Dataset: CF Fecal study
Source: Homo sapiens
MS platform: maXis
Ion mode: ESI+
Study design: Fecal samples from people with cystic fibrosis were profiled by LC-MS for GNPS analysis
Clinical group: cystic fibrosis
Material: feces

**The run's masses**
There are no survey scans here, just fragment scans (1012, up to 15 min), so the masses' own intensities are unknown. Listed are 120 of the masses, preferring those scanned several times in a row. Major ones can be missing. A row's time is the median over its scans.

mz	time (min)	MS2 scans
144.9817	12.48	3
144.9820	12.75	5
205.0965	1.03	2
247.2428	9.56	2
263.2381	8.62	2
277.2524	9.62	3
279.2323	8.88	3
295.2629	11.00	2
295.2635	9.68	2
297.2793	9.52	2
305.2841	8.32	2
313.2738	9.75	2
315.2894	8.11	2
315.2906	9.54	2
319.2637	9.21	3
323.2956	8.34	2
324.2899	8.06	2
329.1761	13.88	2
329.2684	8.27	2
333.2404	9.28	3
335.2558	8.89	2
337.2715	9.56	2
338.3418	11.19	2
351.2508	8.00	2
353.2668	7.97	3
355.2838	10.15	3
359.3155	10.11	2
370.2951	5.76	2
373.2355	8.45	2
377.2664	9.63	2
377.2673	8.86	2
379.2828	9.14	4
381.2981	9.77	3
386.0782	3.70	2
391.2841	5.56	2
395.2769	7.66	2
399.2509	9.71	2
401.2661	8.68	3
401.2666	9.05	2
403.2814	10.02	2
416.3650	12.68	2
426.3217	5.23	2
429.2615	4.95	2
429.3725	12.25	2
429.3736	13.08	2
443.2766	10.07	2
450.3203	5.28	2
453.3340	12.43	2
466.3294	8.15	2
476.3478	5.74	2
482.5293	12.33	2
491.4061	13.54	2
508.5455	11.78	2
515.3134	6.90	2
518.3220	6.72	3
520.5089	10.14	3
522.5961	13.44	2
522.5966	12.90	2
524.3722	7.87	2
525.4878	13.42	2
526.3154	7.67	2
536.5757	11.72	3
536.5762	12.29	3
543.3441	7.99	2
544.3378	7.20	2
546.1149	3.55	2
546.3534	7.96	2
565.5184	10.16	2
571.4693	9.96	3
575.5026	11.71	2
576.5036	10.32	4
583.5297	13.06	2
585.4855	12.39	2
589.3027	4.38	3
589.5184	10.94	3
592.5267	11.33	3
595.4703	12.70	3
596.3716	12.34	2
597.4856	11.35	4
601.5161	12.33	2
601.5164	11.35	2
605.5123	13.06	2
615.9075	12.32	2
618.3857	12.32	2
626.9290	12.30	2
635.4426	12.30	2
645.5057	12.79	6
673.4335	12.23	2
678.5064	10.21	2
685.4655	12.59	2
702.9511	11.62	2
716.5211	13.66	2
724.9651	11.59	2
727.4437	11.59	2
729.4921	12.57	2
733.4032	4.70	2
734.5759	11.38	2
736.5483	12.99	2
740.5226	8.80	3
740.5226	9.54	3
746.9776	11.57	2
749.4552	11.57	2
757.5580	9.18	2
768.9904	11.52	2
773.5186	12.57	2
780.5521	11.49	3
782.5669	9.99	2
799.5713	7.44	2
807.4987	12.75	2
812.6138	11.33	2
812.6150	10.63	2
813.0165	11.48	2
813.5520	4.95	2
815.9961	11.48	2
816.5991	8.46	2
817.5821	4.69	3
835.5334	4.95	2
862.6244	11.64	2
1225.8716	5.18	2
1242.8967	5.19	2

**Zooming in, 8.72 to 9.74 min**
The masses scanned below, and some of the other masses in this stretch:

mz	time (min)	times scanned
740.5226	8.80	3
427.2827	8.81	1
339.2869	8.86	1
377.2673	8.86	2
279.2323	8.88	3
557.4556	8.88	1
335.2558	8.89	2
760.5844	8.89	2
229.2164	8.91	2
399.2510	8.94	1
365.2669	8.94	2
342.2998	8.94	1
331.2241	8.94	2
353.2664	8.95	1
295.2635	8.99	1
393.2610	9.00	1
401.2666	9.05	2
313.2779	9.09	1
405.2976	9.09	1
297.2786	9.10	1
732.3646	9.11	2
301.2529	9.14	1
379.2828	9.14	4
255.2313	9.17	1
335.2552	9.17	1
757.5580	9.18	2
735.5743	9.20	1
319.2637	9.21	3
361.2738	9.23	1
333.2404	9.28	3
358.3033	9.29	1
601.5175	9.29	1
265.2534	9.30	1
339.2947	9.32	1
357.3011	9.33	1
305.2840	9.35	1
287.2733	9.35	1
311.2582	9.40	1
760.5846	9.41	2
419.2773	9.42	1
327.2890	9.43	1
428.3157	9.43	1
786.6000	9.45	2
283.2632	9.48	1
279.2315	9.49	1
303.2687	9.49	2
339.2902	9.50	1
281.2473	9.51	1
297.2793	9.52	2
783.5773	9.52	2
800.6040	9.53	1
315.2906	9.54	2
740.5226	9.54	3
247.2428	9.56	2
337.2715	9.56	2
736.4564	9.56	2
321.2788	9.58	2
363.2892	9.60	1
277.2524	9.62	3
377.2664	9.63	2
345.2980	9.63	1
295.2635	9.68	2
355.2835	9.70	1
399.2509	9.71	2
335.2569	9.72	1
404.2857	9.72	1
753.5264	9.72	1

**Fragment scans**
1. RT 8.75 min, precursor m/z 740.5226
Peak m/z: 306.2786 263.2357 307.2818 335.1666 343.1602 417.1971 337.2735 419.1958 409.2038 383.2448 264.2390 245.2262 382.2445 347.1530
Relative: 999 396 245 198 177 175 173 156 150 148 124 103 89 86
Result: The ion is C41H75NO8P+.
Assigned peaks: m/z 245.2262 C18H29+; m/z 263.2357 C18H31O+; m/z 306.2786 C20H36NO+; m/z 337.2735 C21H37O3+; m/z 383.2448 C24H33NO3+•

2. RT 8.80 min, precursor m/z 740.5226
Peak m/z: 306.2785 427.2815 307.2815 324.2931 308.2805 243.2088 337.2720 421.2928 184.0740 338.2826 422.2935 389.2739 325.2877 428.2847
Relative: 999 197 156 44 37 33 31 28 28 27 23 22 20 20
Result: [M+H]+ of C41H74NO8P: LNAPE 18:2/N-18:2, CCCCCC=CCC=CCCCCCCCC(=O)NCCOP(=O)(O)OCC(O)COC(=O)CCCCCCCC=CCC=CCCCCC, or an isomer much like it.
Candidates for C41H74NO8P [M+H]+, with the chance of each: LNAPE 18:2/N-18:2, CCCCCC=CCC=CCCCCCCCC(=O)NCCOP(=O)(O)OCC(O)COC(=O)CCCCCCCC=CCC=CCCCCC (48%); CCCCCC=CCC=CCCCCCCCC(=O)N(CCOP(=O)(O)OCC(O)CO)C(=O)CCCCCCCC=CCC=CCCCCC (3%); other (49%)
Assigned peaks: m/z 306.2785 C20H36NO+; m/z 427.2815 C20H44O7P+

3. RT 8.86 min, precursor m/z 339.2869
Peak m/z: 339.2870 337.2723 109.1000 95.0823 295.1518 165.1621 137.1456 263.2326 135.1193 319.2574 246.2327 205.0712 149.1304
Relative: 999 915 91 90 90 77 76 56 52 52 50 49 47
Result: Best ion formula, uncertain: C19H40NaO3+. Another ion of the same compound would help confirm this.

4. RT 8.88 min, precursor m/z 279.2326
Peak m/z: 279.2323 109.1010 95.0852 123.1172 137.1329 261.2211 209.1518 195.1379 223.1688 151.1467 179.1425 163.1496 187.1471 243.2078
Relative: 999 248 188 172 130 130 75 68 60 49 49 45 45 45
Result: The ion is C18H31O2+.
Assigned peaks: m/z 95.0852 C7H11+; m/z 109.1010 C8H13+; m/z 123.1172 C9H15+; m/z 137.1329 C10H17+; m/z 179.1425 C12H19O+; m/z 195.1379 C12H19O2+; m/z 223.1688 C14H23O2+; m/z 261.2211 C18H29O+; m/z 279.2323 precursor

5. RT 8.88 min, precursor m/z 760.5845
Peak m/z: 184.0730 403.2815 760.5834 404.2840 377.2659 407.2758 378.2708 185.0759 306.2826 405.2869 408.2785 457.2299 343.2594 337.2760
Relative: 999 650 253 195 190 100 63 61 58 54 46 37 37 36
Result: PC 34:1, C42H82NO8P, [M+H]+; phosphatidylcholine by its class-specific fragments.
Assigned peaks: m/z 184.0730 C5H15NO4P+; m/z 377.2659 C23H37O4+; m/z 403.2815 C25H39O4+; m/z 407.2758 C24H39O5+; m/z 760.5834 precursor

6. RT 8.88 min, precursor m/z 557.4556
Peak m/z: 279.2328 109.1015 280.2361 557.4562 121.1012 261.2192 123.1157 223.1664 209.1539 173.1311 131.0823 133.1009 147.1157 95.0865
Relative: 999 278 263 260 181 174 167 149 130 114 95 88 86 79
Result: The ion is C36H61O4+.
Assigned peaks: m/z 109.1015 C8H13+; m/z 121.1012 C9H13+; m/z 123.1157 C9H15+; m/z 133.1009 C10H13+; m/z 147.1157 C11H15+; m/z 173.1311 C13H17+; m/z 209.1539 C13H21O2+; m/z 261.2192 C18H29O+; m/z 279.2328 C18H31O2+; m/z 557.4562 precursor

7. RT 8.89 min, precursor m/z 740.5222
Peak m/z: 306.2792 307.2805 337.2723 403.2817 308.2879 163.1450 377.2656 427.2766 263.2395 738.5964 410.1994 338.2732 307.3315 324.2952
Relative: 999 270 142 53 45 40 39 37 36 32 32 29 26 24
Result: [M+H]+ of C41H74NO8P: LNAPE 18:2/N-18:2, CCCCCC=CCC=CCCCCCCCC(=O)NCCOP(=O)(O)OCC(O)COC(=O)CCCCCCCC=CCC=CCCCCC, or an isomer much like it. Class: Glycerophospholipids.
Candidates for C41H74NO8P [M+H]+, with the chance of each: LNAPE 18:2/N-18:2, CCCCCC=CCC=CCCCCCCCC(=O)NCCOP(=O)(O)OCC(O)COC(=O)CCCCCCCC=CCC=CCCCCC (36%); other (64%)
Assigned peaks: m/z 306.2792 C20H36NO+; m/z 337.2723 C21H37O3+; m/z 403.2817 C25H39O4+

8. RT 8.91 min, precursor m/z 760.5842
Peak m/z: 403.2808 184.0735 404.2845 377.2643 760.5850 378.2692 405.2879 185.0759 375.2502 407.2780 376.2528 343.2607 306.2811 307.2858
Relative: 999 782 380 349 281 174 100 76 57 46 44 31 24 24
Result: phosphatidylcholine; PC 34:1; C42H82NO8P; [M+H]+. Only the total of carbons and double bonds is known.
Assigned peaks: m/z 184.0735 C5H15NO4P+; m/z 375.2502 C23H35O4+; m/z 407.2780 C24H39O5+; m/z 760.5850 precursor

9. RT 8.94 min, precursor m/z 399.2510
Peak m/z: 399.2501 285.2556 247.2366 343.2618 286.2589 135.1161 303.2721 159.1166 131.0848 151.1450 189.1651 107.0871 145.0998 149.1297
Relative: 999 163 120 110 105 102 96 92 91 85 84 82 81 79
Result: Best ion formula, uncertain: C23H36NaO4+.
Assigned peaks: m/z 131.0848 C10H11+; m/z 135.1161 C10H15+; m/z 159.1166 C12H15+; m/z 399.2501 precursor

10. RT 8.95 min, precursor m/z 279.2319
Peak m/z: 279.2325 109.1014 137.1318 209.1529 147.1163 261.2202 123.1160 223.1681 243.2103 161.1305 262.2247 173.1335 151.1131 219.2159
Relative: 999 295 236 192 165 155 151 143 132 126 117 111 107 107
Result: The ion is C18H31O2+.
Assigned peaks: m/z 109.1014 C8H13+; m/z 123.1160 C9H15+; m/z 137.1318 C10H17+; m/z 147.1163 C11H15+; m/z 209.1529 C13H21O2+; m/z 223.1681 C14H23O2+; m/z 243.2103 C18H27+; m/z 261.2202 C18H29O+; m/z 279.2325 precursor

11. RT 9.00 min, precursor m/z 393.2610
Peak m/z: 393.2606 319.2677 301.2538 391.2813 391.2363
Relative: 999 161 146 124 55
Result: The ion is C21H38NaO5+. Another ion of the same compound would help confirm this.

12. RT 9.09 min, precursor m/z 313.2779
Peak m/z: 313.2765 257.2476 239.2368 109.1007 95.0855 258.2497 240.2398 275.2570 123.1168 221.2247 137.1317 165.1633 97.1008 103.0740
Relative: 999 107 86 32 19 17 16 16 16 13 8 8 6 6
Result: Fragments with one fitting formula: 109.1007 C8H13+, 97.1008 C7H13+, 95.0855 C7H11+. No formula scored well. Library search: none.

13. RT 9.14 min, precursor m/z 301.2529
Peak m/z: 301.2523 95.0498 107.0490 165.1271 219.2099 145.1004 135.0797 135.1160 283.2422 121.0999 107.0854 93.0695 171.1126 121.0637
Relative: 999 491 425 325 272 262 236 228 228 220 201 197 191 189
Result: The ion is C21H33O+.
Assigned peaks: m/z 93.0695 C7H9+; m/z 95.0498 C6H7O+; m/z 107.0490 C7H7O+; m/z 107.0854 C8H11+; m/z 121.0637 C8H9O+; m/z 121.0999 C9H13+; m/z 135.0797 C9H11O+; m/z 135.1160 C10H15+; m/z 145.1004 C11H13+; m/z 165.1271 C11H17O+; m/z 219.2099 C16H27+; m/z 283.2422 C21H31+; m/z 301.2523 precursor

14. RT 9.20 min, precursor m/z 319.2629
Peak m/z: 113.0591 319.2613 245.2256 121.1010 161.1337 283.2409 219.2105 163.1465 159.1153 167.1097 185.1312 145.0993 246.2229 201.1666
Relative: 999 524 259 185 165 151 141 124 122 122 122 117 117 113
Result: The ion is C21H35O2+.
Candidates for C21H34O2 [M+H]+, with the chance of each: 3alpha-hydroxy-5alpha-pregnan-20-one, CC(=O)C1CCC2C3CCC4CC(O)CCC4(C)C3CCC12C (27%); 5alpha-pregnan-20beta-ol-3-one, CC(O)C1CCC2C3CCC4CC(=O)CCC4(C)C3CCC12C (6%); CC1CC(=O)CC2CCC3C(CCC4(C)C3CCC4(C)O)C12C (5%); other (62%)
Assigned peaks: m/z 113.0591 C6H9O2+; m/z 121.1010 C9H13+; m/z 219.2105 C16H27+; m/z 245.2256 C18H29+; m/z 283.2409 C21H31+; m/z 319.2613 precursor

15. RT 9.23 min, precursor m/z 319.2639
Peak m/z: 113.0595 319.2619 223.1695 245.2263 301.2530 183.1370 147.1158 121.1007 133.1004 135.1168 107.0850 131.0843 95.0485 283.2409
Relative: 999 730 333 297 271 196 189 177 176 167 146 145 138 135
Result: The ion is C21H35O2+.
Assigned peaks: m/z 95.0485 C6H7O+; m/z 107.0850 C8H11+; m/z 113.0595 C6H9O2+; m/z 121.1007 C9H13+; m/z 131.0843 C10H11+; m/z 133.1004 C10H13+; m/z 135.1168 C10H15+; m/z 147.1158 C11H15+; m/z 183.1370 C11H19O2+; m/z 223.1695 C14H23O2+; m/z 245.2263 C18H29+; m/z 283.2409 C21H31+; m/z 301.2530 C21H33O+; m/z 319.2619 precursor

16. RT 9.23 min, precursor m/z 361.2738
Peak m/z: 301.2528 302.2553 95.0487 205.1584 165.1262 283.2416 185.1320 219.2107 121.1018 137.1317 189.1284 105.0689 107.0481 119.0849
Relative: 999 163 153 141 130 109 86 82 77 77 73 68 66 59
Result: Best ion formula, uncertain: C23H37O3+.
Assigned peaks: m/z 95.0487 C6H7O+; m/z 105.0689 C8H9+; m/z 107.0481 C7H7O+; m/z 119.0849 C9H11+; m/z 121.1018 C9H13+; m/z 137.1317 C10H17+; m/z 165.1262 C11H17O+; m/z 185.1320 C14H17+; m/z 205.1584 C14H21O+; m/z 219.2107 C16H27+; m/z 283.2416 C21H31+; m/z 301.2528 C21H33O+

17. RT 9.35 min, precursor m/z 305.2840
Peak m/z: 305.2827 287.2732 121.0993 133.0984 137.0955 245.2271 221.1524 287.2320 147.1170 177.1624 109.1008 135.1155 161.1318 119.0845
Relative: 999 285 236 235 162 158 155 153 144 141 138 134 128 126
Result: The ion is C21H37O+.

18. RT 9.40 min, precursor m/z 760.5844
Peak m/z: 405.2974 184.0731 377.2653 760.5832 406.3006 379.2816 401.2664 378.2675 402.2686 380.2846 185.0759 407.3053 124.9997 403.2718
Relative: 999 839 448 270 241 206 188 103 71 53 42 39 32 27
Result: Lipid: PC 34:1 (C42H82NO8P, [M+H]+).
Assigned peaks: m/z 184.0731 C5H15NO4P+; m/z 379.2816 C23H39O4+; m/z 405.2974 C25H41O4+; m/z 760.5832 precursor

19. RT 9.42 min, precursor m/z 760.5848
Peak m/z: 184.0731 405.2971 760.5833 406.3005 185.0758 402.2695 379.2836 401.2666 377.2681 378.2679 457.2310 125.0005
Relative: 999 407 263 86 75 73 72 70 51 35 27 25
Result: PC 34:1, C42H82NO8P, [M+H]+; phosphatidylcholine by its class-specific fragments.
Assigned peaks: m/z 184.0731 C5H15NO4P+; m/z 377.2681 C23H37O4+; m/z 379.2836 C23H39O4+; m/z 405.2971 C25H41O4+; m/z 760.5833 precursor

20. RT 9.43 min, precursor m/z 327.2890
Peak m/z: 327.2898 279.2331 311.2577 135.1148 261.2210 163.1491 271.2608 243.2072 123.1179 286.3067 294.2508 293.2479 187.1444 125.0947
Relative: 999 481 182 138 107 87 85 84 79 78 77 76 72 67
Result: Best ion formula, uncertain: C20H39O3+.

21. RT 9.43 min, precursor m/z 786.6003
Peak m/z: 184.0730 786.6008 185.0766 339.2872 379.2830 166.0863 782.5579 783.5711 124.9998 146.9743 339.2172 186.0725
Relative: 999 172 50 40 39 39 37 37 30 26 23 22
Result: phosphatidylcholine; PC 36:2; C44H84NO8P; [M+H]+.
Assigned peaks: m/z 184.0730 C5H15NO4P+; m/z 339.2872 C21H39O3+; m/z 786.6008 precursor

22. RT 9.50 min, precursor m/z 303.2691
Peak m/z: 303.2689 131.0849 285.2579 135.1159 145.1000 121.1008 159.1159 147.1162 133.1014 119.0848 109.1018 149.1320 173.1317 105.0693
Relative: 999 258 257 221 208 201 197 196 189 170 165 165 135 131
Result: The ion is C21H35O+.
Assigned peaks: m/z 105.0693 C8H9+; m/z 109.1018 C8H13+; m/z 119.0848 C9H11+; m/z 121.1008 C9H13+; m/z 131.0849 C10H11+; m/z 133.1014 C10H13+; m/z 135.1159 C10H15+; m/z 145.1000 C11H13+; m/z 147.1162 C11H15+; m/z 149.1320 C11H17+; m/z 159.1159 C12H15+; m/z 173.1317 C13H17+; m/z 285.2579 C21H33+; m/z 303.2689 precursor

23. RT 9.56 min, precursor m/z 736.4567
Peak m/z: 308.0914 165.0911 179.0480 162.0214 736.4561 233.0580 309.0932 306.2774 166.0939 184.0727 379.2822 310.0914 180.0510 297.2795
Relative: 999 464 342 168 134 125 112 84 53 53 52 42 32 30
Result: The ion is C39H66N3O8S+.
Assigned peaks: m/z 162.0214 C5H8NO3S+; m/z 165.0911 C10H13O2+; m/z 306.2774 C20H36NO+; m/z 310.0914 C14H16NO7+; m/z 379.2822 C23H39O4+; m/z 736.4561 precursor

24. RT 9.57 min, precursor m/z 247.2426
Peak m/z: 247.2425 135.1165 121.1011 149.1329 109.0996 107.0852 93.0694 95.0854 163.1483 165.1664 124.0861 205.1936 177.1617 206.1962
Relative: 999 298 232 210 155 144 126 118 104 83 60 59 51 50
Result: The ion is C18H31+.
Assigned peaks: m/z 93.0694 C7H9+; m/z 95.0854 C7H11+; m/z 107.0852 C8H11+; m/z 121.1011 C9H13+; m/z 135.1165 C10H15+; m/z 149.1329 C11H17+; m/z 163.1483 C12H19+; m/z 205.1936 C15H25+; m/z 247.2425 precursor

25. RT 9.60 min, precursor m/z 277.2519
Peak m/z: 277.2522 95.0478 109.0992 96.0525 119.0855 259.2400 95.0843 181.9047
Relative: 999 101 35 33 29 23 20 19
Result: The ion is C19H33O+. This scan alone may not settle the call.

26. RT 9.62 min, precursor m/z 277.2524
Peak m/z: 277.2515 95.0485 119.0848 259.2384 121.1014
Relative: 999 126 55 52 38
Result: The ion is C19H33O+.
Assigned peaks: m/z 95.0485 C6H7O+; m/z 119.0848 C9H11+; m/z 121.1014 C9H13+; m/z 277.2515 precursor

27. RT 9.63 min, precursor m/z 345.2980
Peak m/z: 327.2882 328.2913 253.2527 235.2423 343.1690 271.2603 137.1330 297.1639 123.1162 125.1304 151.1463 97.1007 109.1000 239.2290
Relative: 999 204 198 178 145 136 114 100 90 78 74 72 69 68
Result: Formula candidates: C20H41O4+, score 0.80. If right, neutral C20H40O4, [M+H]+. Assuming C20H41O4+: assigned product ions: 327.2882 C20H39O3+, 253.2527 C17H33O+, 235.2423 C17H31+, 137.1330 C10H17+, 123.1162 C9H15+, 109.1000 C8H13+, 97.1007 C7H13+. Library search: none.

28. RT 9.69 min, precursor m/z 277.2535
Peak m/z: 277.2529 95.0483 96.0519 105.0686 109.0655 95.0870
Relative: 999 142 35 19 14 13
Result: The ion is C19H33O+.
Candidates for C19H32O [M+H]+, with the chance of each: 2-pentadec-14-enylfuran, C=CCCCCCCCCCCCCCc1ccco1 (11%); other (89%)
Assigned peaks: m/z 95.0483 C6H7O+; m/z 109.0655 C7H9O+; m/z 277.2529 precursor

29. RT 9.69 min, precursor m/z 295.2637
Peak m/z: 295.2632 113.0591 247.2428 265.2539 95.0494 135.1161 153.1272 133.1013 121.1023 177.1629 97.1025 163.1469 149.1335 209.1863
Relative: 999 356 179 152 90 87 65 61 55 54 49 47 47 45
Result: The ion is C19H35O2+.
Assigned peaks: m/z 95.0494 C6H7O+; m/z 113.0591 C6H9O2+; m/z 133.1013 C10H13+; m/z 135.1161 C10H15+; m/z 153.1272 C10H17O+; m/z 163.1469 C12H19+; m/z 177.1629 C13H21+; m/z 247.2428 C18H31+; m/z 295.2632 precursor

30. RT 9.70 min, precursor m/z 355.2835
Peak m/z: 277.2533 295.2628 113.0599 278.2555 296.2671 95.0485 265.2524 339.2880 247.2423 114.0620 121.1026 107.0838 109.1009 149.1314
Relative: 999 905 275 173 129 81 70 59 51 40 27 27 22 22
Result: Likely formula C21H38O4 ([M+H]+, ion C21H39O4+).
Candidates for C21H38O4 [M+H]+, with the chance of each: Persenone B, CCCCCCCCCCCCCC=CC(=O)CC(O)COC(C)=O (45%); C=CCCCCCCCC(O)C1CC(OC(C)=O)C(CCCCC)O1 (3%); other (52%)
Assigned peaks: m/z 95.0485 C6H7O+; m/z 113.0599 C6H9O2+; m/z 247.2423 C18H31+; m/z 265.2524 C18H33O+; m/z 277.2533 C19H33O+; m/z 295.2628 C19H35O2+

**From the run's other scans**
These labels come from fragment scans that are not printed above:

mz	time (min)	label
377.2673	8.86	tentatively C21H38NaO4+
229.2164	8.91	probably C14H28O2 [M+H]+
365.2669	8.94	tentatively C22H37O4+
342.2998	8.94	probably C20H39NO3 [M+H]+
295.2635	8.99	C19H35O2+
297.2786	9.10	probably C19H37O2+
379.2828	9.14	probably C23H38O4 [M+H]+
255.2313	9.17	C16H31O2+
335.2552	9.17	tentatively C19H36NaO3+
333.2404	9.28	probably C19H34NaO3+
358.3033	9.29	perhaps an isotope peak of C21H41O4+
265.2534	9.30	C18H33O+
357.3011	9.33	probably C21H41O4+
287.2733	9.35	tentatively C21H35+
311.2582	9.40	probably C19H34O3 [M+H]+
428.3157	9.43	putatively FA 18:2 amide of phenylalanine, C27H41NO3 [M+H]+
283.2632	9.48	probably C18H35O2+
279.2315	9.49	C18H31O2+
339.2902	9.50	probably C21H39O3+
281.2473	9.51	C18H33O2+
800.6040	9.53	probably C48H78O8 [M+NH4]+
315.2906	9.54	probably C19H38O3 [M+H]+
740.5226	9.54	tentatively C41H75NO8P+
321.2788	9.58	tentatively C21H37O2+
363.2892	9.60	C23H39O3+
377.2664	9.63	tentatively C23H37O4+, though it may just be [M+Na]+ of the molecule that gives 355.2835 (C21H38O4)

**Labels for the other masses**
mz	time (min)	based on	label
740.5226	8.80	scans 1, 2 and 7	LNAPE 18:2/N-18:2 or an isomer, C41H74NO8P [M+H]+
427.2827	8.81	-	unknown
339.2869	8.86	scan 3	tentatively C19H40NaO3+
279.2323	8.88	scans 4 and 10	C18H31O2+
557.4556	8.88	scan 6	C36H61O4+
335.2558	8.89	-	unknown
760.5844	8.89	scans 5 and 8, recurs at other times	PC 34:1, C42H82NO8P [M+H]+ (perhaps background, or a peak's tail)
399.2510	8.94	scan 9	tentatively C23H36NaO4+
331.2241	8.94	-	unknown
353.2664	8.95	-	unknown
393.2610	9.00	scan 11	probably C21H38NaO5+
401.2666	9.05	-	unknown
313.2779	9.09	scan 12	unknown
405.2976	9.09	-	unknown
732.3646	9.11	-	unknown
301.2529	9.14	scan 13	C21H33O+
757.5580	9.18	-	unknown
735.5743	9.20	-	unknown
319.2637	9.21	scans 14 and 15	C21H35O2+
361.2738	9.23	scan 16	tentatively C23H37O3+
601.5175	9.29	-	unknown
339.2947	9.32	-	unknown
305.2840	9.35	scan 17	probably C21H37O+
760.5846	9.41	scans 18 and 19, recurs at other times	PC 34:1, C42H82NO8P [M+H]+ (perhaps background, or a peak's tail)
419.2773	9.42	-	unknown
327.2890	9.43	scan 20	tentatively C20H39O3+
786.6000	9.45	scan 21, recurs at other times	PC 36:2, C44H84NO8P [M+H]+ (perhaps background, or a peak's tail)
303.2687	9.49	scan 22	C21H35O+
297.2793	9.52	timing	probably [M+H-H2O]+ of the molecule that gives 315.2906 (C19H38O3)
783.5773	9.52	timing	probably [M+H]+ of the molecule that gives 800.6040 (C48H78O8)
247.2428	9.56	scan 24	C18H31+
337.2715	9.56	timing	probably [M+Na]+ of the molecule that gives 315.2906 (C19H38O3)
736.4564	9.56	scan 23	C39H66N3O8S+
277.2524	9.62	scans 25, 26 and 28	probably C19H33O+
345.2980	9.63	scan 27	unknown
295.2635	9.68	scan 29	C19H35O2+
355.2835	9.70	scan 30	probably C21H38O4 [M+H]+
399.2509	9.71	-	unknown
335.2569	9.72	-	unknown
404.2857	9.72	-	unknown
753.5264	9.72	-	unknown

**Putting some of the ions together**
- At 9.53 min, 2 masses probably come from one molecule, C48H78O8: 800.6040 [M+NH4]+ and 783.5773 [M+H]+.
- At 9.54 min, 3 masses probably come from one molecule, C19H38O3: 315.2906 [M+H]+, 337.2715 [M+Na]+ and 297.2793 [M+H-H2O]+.